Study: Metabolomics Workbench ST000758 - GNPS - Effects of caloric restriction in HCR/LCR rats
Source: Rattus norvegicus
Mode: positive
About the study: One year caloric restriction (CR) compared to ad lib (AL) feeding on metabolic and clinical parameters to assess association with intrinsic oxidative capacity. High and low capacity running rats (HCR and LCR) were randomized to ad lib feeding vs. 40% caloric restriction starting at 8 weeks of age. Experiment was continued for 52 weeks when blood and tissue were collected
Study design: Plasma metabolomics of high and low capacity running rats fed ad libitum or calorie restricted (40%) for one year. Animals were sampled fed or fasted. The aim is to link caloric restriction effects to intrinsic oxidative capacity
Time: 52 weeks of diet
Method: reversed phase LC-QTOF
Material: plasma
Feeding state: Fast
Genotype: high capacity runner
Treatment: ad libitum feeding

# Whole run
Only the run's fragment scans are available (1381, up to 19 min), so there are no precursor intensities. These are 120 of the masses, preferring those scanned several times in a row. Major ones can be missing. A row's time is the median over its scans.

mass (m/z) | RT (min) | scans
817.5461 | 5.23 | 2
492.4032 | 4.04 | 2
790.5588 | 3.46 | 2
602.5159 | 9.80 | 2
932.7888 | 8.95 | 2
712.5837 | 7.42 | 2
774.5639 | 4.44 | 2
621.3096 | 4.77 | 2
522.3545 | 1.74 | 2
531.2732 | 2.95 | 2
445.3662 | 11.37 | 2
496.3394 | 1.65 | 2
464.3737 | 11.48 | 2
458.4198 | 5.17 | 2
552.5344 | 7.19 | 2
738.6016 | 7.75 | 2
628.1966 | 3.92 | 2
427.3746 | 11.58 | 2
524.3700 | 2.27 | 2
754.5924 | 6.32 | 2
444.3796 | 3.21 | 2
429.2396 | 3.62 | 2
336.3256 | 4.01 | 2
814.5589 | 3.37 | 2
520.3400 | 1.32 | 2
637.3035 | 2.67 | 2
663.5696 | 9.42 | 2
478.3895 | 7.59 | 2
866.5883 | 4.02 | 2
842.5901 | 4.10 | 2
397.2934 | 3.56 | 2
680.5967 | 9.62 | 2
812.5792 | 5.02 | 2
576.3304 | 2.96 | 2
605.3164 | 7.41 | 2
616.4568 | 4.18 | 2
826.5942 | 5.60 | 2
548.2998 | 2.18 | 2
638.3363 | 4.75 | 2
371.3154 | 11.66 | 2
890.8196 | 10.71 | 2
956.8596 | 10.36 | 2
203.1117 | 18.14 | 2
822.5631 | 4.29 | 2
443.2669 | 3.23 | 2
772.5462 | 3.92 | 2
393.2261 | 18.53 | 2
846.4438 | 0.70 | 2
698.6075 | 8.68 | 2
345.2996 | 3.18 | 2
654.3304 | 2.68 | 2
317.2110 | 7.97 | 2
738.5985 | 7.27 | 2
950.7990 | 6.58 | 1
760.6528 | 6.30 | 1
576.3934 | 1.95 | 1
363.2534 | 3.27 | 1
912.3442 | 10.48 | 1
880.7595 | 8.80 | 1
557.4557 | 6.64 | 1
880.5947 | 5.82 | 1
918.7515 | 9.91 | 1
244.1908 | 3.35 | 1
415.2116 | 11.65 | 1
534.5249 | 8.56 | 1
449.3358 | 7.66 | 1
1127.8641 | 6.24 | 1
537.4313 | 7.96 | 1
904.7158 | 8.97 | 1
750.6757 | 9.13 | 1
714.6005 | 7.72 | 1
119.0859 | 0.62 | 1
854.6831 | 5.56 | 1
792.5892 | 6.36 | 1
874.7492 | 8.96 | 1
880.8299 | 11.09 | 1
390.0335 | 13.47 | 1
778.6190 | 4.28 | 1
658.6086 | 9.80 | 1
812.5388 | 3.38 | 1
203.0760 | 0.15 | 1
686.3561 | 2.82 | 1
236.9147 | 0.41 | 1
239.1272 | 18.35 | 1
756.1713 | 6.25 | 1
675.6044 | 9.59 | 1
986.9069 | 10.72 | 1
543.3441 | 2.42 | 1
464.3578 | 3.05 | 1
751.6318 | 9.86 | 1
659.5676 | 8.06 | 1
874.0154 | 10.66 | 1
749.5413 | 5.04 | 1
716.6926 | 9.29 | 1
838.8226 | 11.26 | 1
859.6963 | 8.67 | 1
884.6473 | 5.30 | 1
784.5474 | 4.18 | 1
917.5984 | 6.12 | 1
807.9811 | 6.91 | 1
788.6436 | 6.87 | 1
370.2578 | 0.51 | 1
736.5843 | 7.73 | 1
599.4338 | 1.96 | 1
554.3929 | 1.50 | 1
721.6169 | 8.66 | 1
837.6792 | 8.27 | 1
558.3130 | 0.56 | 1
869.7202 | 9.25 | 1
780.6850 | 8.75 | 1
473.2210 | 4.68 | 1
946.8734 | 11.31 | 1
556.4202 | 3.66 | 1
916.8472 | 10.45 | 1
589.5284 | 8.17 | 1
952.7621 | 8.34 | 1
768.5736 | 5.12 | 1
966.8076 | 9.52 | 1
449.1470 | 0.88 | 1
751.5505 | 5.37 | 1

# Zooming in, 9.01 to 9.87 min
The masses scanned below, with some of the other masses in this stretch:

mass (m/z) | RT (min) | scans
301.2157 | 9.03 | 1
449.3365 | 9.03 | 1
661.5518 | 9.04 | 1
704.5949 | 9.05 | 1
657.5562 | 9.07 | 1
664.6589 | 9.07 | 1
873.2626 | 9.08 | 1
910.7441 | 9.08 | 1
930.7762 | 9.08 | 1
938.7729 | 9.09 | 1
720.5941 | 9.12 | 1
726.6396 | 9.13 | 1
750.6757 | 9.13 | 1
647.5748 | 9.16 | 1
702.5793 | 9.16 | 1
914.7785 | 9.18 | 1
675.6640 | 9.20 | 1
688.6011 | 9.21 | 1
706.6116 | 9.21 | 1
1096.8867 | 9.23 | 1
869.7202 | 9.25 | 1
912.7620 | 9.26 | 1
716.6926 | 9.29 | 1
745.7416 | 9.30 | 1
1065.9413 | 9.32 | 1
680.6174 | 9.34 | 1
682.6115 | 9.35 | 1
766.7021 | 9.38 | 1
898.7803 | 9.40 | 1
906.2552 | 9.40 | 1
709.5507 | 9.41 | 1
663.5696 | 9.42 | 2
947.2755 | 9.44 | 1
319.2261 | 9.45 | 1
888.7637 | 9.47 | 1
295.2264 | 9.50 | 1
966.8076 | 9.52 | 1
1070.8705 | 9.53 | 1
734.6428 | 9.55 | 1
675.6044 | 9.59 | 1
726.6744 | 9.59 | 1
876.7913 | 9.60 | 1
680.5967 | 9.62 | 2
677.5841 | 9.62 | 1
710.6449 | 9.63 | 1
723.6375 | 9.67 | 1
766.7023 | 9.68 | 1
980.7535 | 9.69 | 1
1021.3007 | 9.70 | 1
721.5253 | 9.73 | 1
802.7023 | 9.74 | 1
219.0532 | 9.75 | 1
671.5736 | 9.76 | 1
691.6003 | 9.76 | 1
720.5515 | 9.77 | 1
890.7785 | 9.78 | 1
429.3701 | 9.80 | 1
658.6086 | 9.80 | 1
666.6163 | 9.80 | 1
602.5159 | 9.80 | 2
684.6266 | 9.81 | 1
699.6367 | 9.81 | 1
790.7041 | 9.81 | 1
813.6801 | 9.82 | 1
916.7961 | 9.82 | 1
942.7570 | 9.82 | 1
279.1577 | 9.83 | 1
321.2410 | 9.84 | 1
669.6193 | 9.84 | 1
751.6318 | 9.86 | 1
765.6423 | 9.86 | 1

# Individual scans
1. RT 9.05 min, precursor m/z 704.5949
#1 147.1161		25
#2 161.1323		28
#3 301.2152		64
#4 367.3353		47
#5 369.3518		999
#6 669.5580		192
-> [M+NH4]+ of CE 20:5;O, C47H74O3.
Assigned peaks:
  367.3353: C27H43+
  369.3518: C27H45+

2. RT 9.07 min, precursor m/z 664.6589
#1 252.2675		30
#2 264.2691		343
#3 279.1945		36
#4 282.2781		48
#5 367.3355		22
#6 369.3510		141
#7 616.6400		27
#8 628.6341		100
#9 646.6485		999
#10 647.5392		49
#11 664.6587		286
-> Level 3: Cer 18:1;O2/25:0 | C43H85NO3 | [M+H]+. Double-bond positions are not determined.
Assigned peaks:
  264.2691: C18H34N+
  646.6485: C43H84NO2+ loss of H2O
  664.6587: precursor

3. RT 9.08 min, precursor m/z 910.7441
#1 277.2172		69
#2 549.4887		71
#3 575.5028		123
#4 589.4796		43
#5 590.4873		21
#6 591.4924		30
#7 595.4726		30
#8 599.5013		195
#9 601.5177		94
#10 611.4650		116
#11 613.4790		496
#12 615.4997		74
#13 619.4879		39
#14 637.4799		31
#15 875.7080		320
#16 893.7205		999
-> Ion formula C55H101NNaO7+; adduct and structure open. This ion alone may not settle the call.
Assigned peaks:
  277.2172: C18H29O2+
  589.4796: C35H66NaO5+
  599.5013: C37H68NaO4+
  611.4650: C37H64NaO5+
  613.4790: C37H66NaO5+
  893.7205: C55H98NaO7+ loss of NH3

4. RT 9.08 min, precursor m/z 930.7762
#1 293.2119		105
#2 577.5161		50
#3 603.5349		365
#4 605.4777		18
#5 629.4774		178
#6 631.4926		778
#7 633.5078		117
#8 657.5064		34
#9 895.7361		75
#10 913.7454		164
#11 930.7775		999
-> Best ion formula, uncertain: C57H104NO8+.
Assigned peaks:
  293.2119: C18H29O3+
  603.5349: C39H71O4+
  629.4774: C39H65O6+
  631.4926: C39H67O6+
  633.5078: C39H69O6+
  930.7775: precursor

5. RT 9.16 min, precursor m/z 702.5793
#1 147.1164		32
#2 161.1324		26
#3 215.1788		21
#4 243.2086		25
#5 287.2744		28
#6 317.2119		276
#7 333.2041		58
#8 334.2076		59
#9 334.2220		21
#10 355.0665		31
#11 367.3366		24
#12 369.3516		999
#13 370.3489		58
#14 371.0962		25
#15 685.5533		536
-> Ion formula C45H77NNaO3+; adduct and structure open. This ion alone may not settle the call.
Assigned peaks:
  317.2119: C20H29O3+
  370.3489: C26H44N+
  685.5533: C45H74NaO3+ loss of NH3

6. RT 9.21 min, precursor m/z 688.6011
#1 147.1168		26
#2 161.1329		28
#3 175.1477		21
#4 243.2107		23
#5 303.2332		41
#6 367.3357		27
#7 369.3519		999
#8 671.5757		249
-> [M+NH4]+ of CE 20:5, C47H74O2 (rule-based lipid annotation).
Assigned peaks:
  303.2332: C20H31O2+
  369.3519: C27H45+
  671.5757: C47H75O2+ loss of NH3

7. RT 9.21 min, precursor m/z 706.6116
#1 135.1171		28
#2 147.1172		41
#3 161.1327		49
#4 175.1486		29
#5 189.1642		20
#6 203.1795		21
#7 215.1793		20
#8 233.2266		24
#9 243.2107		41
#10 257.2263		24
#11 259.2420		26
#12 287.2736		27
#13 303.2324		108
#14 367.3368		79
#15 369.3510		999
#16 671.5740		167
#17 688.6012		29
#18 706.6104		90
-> [M+NH4]+ of CE 20:4;O, C47H76O3.
Assigned peaks:
  147.1172: C11H15+
  161.1327: C12H17+
  243.2107: C18H27+
  303.2324: C20H31O2+
  367.3368: C27H43+
  369.3510: C27H45+
  706.6104: precursor

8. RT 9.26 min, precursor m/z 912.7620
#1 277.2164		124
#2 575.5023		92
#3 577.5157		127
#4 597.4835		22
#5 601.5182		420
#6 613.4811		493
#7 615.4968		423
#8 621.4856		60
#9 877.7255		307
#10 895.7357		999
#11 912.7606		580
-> Level 3: C57H98O7 | [M+NH4]+ | TG 54:6;O or isomer.
Assigned peaks:
  277.2164: C18H29O2+
  601.5182: C39H69O4+
  613.4811: C39H65O5+
  615.4968: C39H67O5+
  912.7606: precursor

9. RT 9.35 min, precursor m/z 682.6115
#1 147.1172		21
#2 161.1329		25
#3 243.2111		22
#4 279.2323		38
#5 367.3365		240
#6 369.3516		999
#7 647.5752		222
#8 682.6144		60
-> Ion formula C45H80NO3+; adduct and structure open.
Assigned peaks:
  367.3365: C27H43+
  369.3516: C27H45+
  647.5752: C45H75O2+ loss of H2O + NH3
  682.6144: precursor

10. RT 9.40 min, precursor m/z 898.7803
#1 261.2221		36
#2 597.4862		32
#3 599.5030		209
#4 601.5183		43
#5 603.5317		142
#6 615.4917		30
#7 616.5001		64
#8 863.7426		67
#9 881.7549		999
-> triacylglycerol; TG 54:5; C57H100O6; [M+NH4]+. Sum composition; the individual chains are not resolved.
Assigned peaks:
  599.5030: C39H67O4+
  601.5183: C39H69O4+

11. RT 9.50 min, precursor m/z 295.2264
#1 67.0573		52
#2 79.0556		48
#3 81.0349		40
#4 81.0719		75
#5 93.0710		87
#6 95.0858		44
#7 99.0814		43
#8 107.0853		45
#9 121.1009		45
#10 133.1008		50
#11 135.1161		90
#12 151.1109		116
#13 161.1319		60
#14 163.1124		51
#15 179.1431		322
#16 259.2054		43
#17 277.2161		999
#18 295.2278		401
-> Ion formula C18H31O3+; adduct and structure open.
Assigned peaks:
  93.0710: C7H9+
  95.0858: C7H11+
  99.0814: C6H11O+
  107.0853: C8H11+
  121.1009: C9H13+
  133.1008: C10H13+
  163.1124: C11H15O+
  179.1431: C12H19O+
  259.2054: C18H27O+ loss of 2 H2O
  277.2161: C18H29O2+ loss of H2O
  295.2278: precursor

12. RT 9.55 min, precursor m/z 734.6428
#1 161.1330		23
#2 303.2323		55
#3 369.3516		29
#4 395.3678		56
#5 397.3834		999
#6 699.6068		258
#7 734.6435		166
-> Likely formula C49H80O3 ([M+NH4]+, ion C49H84NO3+).
Assigned peaks:
  303.2323: C20H31O2+
  395.3678: C29H47+
  397.3834: C29H49+
  699.6068: C49H79O2+ loss of H2O + NH3
  734.6435: precursor
Chance of each structure for C49H80O3 [M+NH4]+:
  CCCCCC=CCC=CCC=CC=CC(O)CCCC(=O)OC1CCC2(C)C(=CCC3C2CCC2(C)C(C(C)CCC(CC)C(C)C)CCC32)C1 (in silico) (0.06)
  CCCCCC(O)C=CC=CCC=CCC=CCCCC(=O)OC1CCC2(C)C(=CCC3C2CCC2(C)C(C(C)CCC(CC)C(C)C)CCC32)C1 (in silico) (0.04)
  something else (0.90)

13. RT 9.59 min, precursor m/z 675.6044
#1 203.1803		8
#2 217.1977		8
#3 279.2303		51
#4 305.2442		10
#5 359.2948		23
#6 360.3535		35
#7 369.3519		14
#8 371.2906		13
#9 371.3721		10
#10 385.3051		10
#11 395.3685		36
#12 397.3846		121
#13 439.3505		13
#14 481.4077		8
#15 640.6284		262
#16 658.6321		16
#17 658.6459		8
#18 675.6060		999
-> Best ion formula, uncertain: C47H79O2+.

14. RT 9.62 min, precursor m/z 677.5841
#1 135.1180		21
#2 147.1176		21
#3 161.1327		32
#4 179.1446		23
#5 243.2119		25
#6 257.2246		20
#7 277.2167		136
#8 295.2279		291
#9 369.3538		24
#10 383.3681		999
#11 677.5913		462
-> Likely formula C46H76O3 ([M+H]+, ion C46H77O3+). Likely class: Steroids and steroid derivatives.
Assigned peaks:
  277.2167: C18H29O2+
  295.2279: C18H31O3+
  383.3681: C28H47+
  677.5913: precursor
Chance of each structure for C46H76O3 [M+H]+:
  CCCCCc1oc(CCCCCCC(=O)OC2CCC3(C)C(=CCC4C3CCC3(C)C(C(C)CCCCC(C)C)CCC43)C2)c(C)c1C (in silico) (0.07)
  CCCCCC(=O)C=CC=CCCCCCCCC(=O)OC1CCC2(C)C(=CCC3C2CCC2(C)C(C(C)CCCCC(C)C)CCC32)C1 (in silico) (0.03)
  something else (0.90)

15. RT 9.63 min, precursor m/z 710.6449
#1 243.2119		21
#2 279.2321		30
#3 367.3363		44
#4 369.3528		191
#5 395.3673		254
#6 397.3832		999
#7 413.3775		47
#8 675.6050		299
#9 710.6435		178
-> Likely formula C47H80O3 ([M+NH4]+, ion C47H84NO3+).
Assigned peaks:
  367.3363: C27H43+
  369.3528: C27H45+
  395.3673: C29H47+
  397.3832: C29H49+
  413.3775: C29H49O+
  710.6435: precursor
Chance of each structure for C47H80O3 [M+NH4]+:
  CCC=CCC=CCC=CCCCCCCCC(=O)OC1(O)CCCC2CCC3C4CCC(C(C)CCC(CC)C(C)C)C4(C)CCC3C21C (0.07)
  CCCCCC=CC=CC(O)CCCCCCCC(=O)OC1CCC2(C)C(=CCC3C2CCC2(C)C(C(C)CCC(CC)C(C)C)CCC32)C1 (in silico) (0.06)
  CCCCCC(O)C=CC=CCCCCCCCC(=O)OC1CCC2(C)C(=CCC3C2CCC2(C)C(C(C)CCC(CC)C(C)C)CCC32)C1 (in silico) (0.05)
  CCCCCC1OC1CC=CCCCCCCCC(=O)OC1CCC2(C)C(=CCC3C2CCC2(C)C(C(C)CCC(CC)C(C)C)CCC32)C1 (in silico) (0.04)
  something else (0.78)

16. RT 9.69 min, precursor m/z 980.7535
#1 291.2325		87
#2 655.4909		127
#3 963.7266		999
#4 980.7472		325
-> Best ion formula, uncertain: C58H103NNaO9+. This ion alone may not settle the call.
Assigned peaks:
  291.2325: C19H31O2+
  655.4909: C39H68NaO6+
  963.7266: C58H100NaO9+ loss of NH3
  980.7472: precursor

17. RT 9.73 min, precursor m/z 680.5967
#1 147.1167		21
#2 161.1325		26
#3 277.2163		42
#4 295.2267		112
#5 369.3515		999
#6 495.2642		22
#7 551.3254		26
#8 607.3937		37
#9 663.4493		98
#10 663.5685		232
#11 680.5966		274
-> Likely formula C45H74O3 ([M+NH4]+, ion C45H78NO3+).
Assigned peaks:
  277.2163: C18H29O2+
  295.2267: C18H31O3+
  369.3515: C27H45+
  680.5966: precursor
Chance of each structure for C45H74O3 [M+NH4]+:
  CCCCCc1oc(CCCCCCC(=O)OC2CCC3(C)C(=CCC4C3CCC3(C)C(C(C)CCCC(C)C)CCC43)C2)c(C)c1C (0.14)
  CCCc1oc(CCCCCCCCC(=O)OC2CCC3(C)C(=CCC4C3CCC3(C)C(C(C)CCCC(C)C)CCC43)C2)c(C)c1C (0.10)
  something else (0.76)

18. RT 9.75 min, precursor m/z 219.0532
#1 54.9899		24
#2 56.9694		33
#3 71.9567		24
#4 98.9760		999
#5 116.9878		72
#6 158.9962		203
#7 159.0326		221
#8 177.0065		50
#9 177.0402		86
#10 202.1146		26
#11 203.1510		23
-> Likely metal adduct ion.

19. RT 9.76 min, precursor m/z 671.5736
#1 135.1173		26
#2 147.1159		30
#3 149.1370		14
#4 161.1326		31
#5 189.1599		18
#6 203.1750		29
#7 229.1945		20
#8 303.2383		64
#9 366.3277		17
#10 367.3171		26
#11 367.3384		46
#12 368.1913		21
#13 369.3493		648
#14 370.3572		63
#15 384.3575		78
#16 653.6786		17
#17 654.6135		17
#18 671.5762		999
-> A weak lead: CE 18:2, C45H76O2, [M+Na]+. This scan alone may not settle the call.
Assigned peaks:
  161.1326: C12H17+
  367.3384: C27H43+
  671.5762: precursor

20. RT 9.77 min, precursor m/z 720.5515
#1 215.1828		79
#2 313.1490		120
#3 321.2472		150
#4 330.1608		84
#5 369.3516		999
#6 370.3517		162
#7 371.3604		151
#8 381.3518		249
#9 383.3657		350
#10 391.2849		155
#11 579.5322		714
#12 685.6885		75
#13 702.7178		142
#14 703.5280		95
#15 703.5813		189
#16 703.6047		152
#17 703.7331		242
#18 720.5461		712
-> phosphatidylethanolamine; PE 34:0; C39H78NO8P; [M+H]+.
Assigned peaks:
  321.2472: C23H31N+•
  369.3516: C27H45+
  381.3518: C28H45+
  391.2849: C24H39O4+
  703.5280: C39H76O8P+ loss of NH3

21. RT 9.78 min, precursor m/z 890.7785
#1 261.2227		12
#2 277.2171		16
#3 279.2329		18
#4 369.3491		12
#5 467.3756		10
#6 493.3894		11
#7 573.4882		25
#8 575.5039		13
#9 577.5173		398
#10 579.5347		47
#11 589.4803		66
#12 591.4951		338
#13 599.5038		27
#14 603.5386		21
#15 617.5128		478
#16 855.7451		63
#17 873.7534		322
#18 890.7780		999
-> Best ion formula, uncertain: C55H104NO7+.
Assigned peaks:
  573.4882: C37H65O4+
  579.5347: C37H71O4+
  603.5386: C39H71O4+
  617.5128: C39H69O5+
  855.7451: C55H99O6+ loss of H2O + NH3
  873.7534: C55H101O7+ loss of NH3
  890.7780: precursor

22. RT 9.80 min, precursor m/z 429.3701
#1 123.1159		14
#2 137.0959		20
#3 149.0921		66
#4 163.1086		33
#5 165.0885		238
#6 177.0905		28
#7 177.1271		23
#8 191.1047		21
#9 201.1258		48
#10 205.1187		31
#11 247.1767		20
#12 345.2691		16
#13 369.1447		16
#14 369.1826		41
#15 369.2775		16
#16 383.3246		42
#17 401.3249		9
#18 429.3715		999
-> Ion formula C29H49O2+; adduct and structure open. This scan alone may not settle the call.

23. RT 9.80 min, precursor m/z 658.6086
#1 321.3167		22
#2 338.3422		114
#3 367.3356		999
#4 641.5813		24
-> Best ion formula, uncertain: C43H80NO3+. This scan alone may not settle the call. Some main peaks are unassigned, so the spectrum may be mixed.

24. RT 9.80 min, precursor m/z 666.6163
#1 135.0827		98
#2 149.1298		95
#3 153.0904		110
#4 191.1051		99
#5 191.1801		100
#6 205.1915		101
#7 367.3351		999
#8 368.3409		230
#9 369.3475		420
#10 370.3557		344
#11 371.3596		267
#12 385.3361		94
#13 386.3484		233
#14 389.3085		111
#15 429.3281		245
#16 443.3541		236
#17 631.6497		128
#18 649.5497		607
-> Comes out with scan 19, and together they fit one molecule, C45H76O2, as [M+Na]+ there and [M+NH4]+ here. That would make the ion C45H80NO2+.

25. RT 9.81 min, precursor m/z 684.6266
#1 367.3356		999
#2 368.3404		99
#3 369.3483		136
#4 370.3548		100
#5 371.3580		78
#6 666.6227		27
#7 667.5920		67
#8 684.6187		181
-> Best ion formula, uncertain: C45H82NO3+. This ion alone may not settle the call.
Assigned peaks:
  367.3356: C27H43+

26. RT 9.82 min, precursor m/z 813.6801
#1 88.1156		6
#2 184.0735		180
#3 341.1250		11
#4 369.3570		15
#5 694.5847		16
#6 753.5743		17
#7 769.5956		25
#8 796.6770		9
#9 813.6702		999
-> Level 3: SM 42:2;O2 | C47H93N2O6P | [M+H]+.
Assigned peaks:
  184.0735: C5H15NO4P+

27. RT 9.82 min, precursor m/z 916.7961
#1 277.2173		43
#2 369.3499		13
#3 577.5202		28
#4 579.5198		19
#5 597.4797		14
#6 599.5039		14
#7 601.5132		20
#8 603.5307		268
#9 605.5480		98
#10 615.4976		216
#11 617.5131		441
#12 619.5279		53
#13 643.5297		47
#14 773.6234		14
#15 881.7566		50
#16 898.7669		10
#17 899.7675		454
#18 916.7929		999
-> Formula: undetermined. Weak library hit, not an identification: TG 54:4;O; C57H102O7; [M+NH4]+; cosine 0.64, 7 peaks.

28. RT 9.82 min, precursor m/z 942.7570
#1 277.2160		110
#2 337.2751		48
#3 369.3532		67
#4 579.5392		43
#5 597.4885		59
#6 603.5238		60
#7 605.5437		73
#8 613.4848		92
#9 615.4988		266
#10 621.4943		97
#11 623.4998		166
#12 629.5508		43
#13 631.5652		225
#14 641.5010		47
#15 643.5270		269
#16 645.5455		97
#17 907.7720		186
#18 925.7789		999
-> Ion formula C61H100NO6+; adduct and structure open. This scan alone may not settle the call.

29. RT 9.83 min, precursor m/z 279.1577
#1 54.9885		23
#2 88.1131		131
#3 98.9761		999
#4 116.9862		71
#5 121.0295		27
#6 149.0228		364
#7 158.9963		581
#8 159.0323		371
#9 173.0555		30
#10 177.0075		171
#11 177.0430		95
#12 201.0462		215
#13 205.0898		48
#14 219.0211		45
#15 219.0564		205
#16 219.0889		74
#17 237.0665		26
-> Reads as calcium adduct ion (CaC10H27N2O4+).

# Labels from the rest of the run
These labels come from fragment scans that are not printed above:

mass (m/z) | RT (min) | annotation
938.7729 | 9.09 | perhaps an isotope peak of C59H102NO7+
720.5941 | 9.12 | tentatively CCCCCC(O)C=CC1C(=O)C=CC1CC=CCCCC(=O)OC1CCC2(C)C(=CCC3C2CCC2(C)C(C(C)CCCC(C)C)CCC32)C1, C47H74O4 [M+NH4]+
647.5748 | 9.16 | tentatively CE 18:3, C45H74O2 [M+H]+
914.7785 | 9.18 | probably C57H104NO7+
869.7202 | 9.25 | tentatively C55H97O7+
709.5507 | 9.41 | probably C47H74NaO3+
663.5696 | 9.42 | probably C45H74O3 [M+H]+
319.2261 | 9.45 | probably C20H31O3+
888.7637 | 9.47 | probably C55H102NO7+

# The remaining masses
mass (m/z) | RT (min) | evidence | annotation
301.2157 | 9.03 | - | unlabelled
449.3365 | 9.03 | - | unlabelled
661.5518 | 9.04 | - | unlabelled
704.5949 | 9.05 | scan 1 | CE 20:5;O, C47H74O3 [M+NH4]+
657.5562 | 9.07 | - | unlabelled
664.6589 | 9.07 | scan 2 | Cer 18:1;O2/25:0, C43H85NO3 [M+H]+
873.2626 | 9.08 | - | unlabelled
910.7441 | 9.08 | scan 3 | probably C55H101NNaO7+
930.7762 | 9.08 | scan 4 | tentatively C57H104NO8+
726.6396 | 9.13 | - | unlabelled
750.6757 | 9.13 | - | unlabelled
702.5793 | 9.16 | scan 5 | probably C45H77NNaO3+
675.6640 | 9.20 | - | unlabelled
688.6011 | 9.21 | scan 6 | CE 20:5, C47H74O2 [M+NH4]+
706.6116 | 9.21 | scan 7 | CE 20:4;O, C47H76O3 [M+NH4]+
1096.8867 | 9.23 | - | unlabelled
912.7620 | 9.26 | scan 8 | tentatively TG 54:6;O or an isomer, C57H98O7 [M+NH4]+
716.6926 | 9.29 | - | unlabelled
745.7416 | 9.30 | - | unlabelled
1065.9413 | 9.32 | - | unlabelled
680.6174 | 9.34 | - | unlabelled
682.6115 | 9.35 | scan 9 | C45H80NO3+
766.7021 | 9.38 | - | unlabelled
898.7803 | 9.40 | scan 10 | TG 54:5, C57H100O6 [M+NH4]+
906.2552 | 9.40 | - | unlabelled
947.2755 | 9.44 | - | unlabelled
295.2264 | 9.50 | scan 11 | C18H31O3+
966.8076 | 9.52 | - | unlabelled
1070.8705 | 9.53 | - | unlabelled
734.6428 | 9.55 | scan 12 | probably C49H80O3 [M+NH4]+
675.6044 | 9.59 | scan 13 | tentatively C47H79O2+
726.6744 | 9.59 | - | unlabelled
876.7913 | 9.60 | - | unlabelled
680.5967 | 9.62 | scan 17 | probably C45H74O3 [M+NH4]+
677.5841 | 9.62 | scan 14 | probably C46H76O3 [M+H]+
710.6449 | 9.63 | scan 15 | probably C47H80O3 [M+NH4]+
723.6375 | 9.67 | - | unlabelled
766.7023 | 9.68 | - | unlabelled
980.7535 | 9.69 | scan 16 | tentatively C58H103NNaO9+
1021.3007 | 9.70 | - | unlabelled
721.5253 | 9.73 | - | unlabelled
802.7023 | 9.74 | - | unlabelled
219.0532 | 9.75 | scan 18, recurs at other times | probably a metal adduct ion (perhaps background, or a peak's tail)
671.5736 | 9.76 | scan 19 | tentatively CE 18:2, C45H76O2 [M+Na]+
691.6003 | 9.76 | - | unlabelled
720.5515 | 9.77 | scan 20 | PE 34:0, C39H78NO8P [M+H]+
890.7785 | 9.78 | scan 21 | tentatively C55H104NO7+
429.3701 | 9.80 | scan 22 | probably C29H49O2+
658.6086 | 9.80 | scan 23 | tentatively C43H80NO3+ (the spectrum may be mixed)
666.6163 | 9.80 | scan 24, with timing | probably [M+NH4]+ of the molecule that gives 671.5736 (tentatively CE 18:2)
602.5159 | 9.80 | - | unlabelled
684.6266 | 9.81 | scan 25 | tentatively C45H82NO3+
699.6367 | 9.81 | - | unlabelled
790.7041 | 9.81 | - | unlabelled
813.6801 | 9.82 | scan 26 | SM 42:2;O2, C47H93N2O6P [M+H]+
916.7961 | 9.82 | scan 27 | unlabelled
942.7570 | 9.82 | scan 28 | probably C61H100NO6+
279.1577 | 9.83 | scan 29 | probably a calcium adduct ion
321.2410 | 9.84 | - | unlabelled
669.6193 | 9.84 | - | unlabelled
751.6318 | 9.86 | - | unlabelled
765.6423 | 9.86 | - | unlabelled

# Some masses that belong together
- At 9.76 min, 2 masses probably come from one molecule, tentatively CE 18:2 (C45H76O2): 671.5736 [M+Na]+ and 666.6163 [M+NH4]+.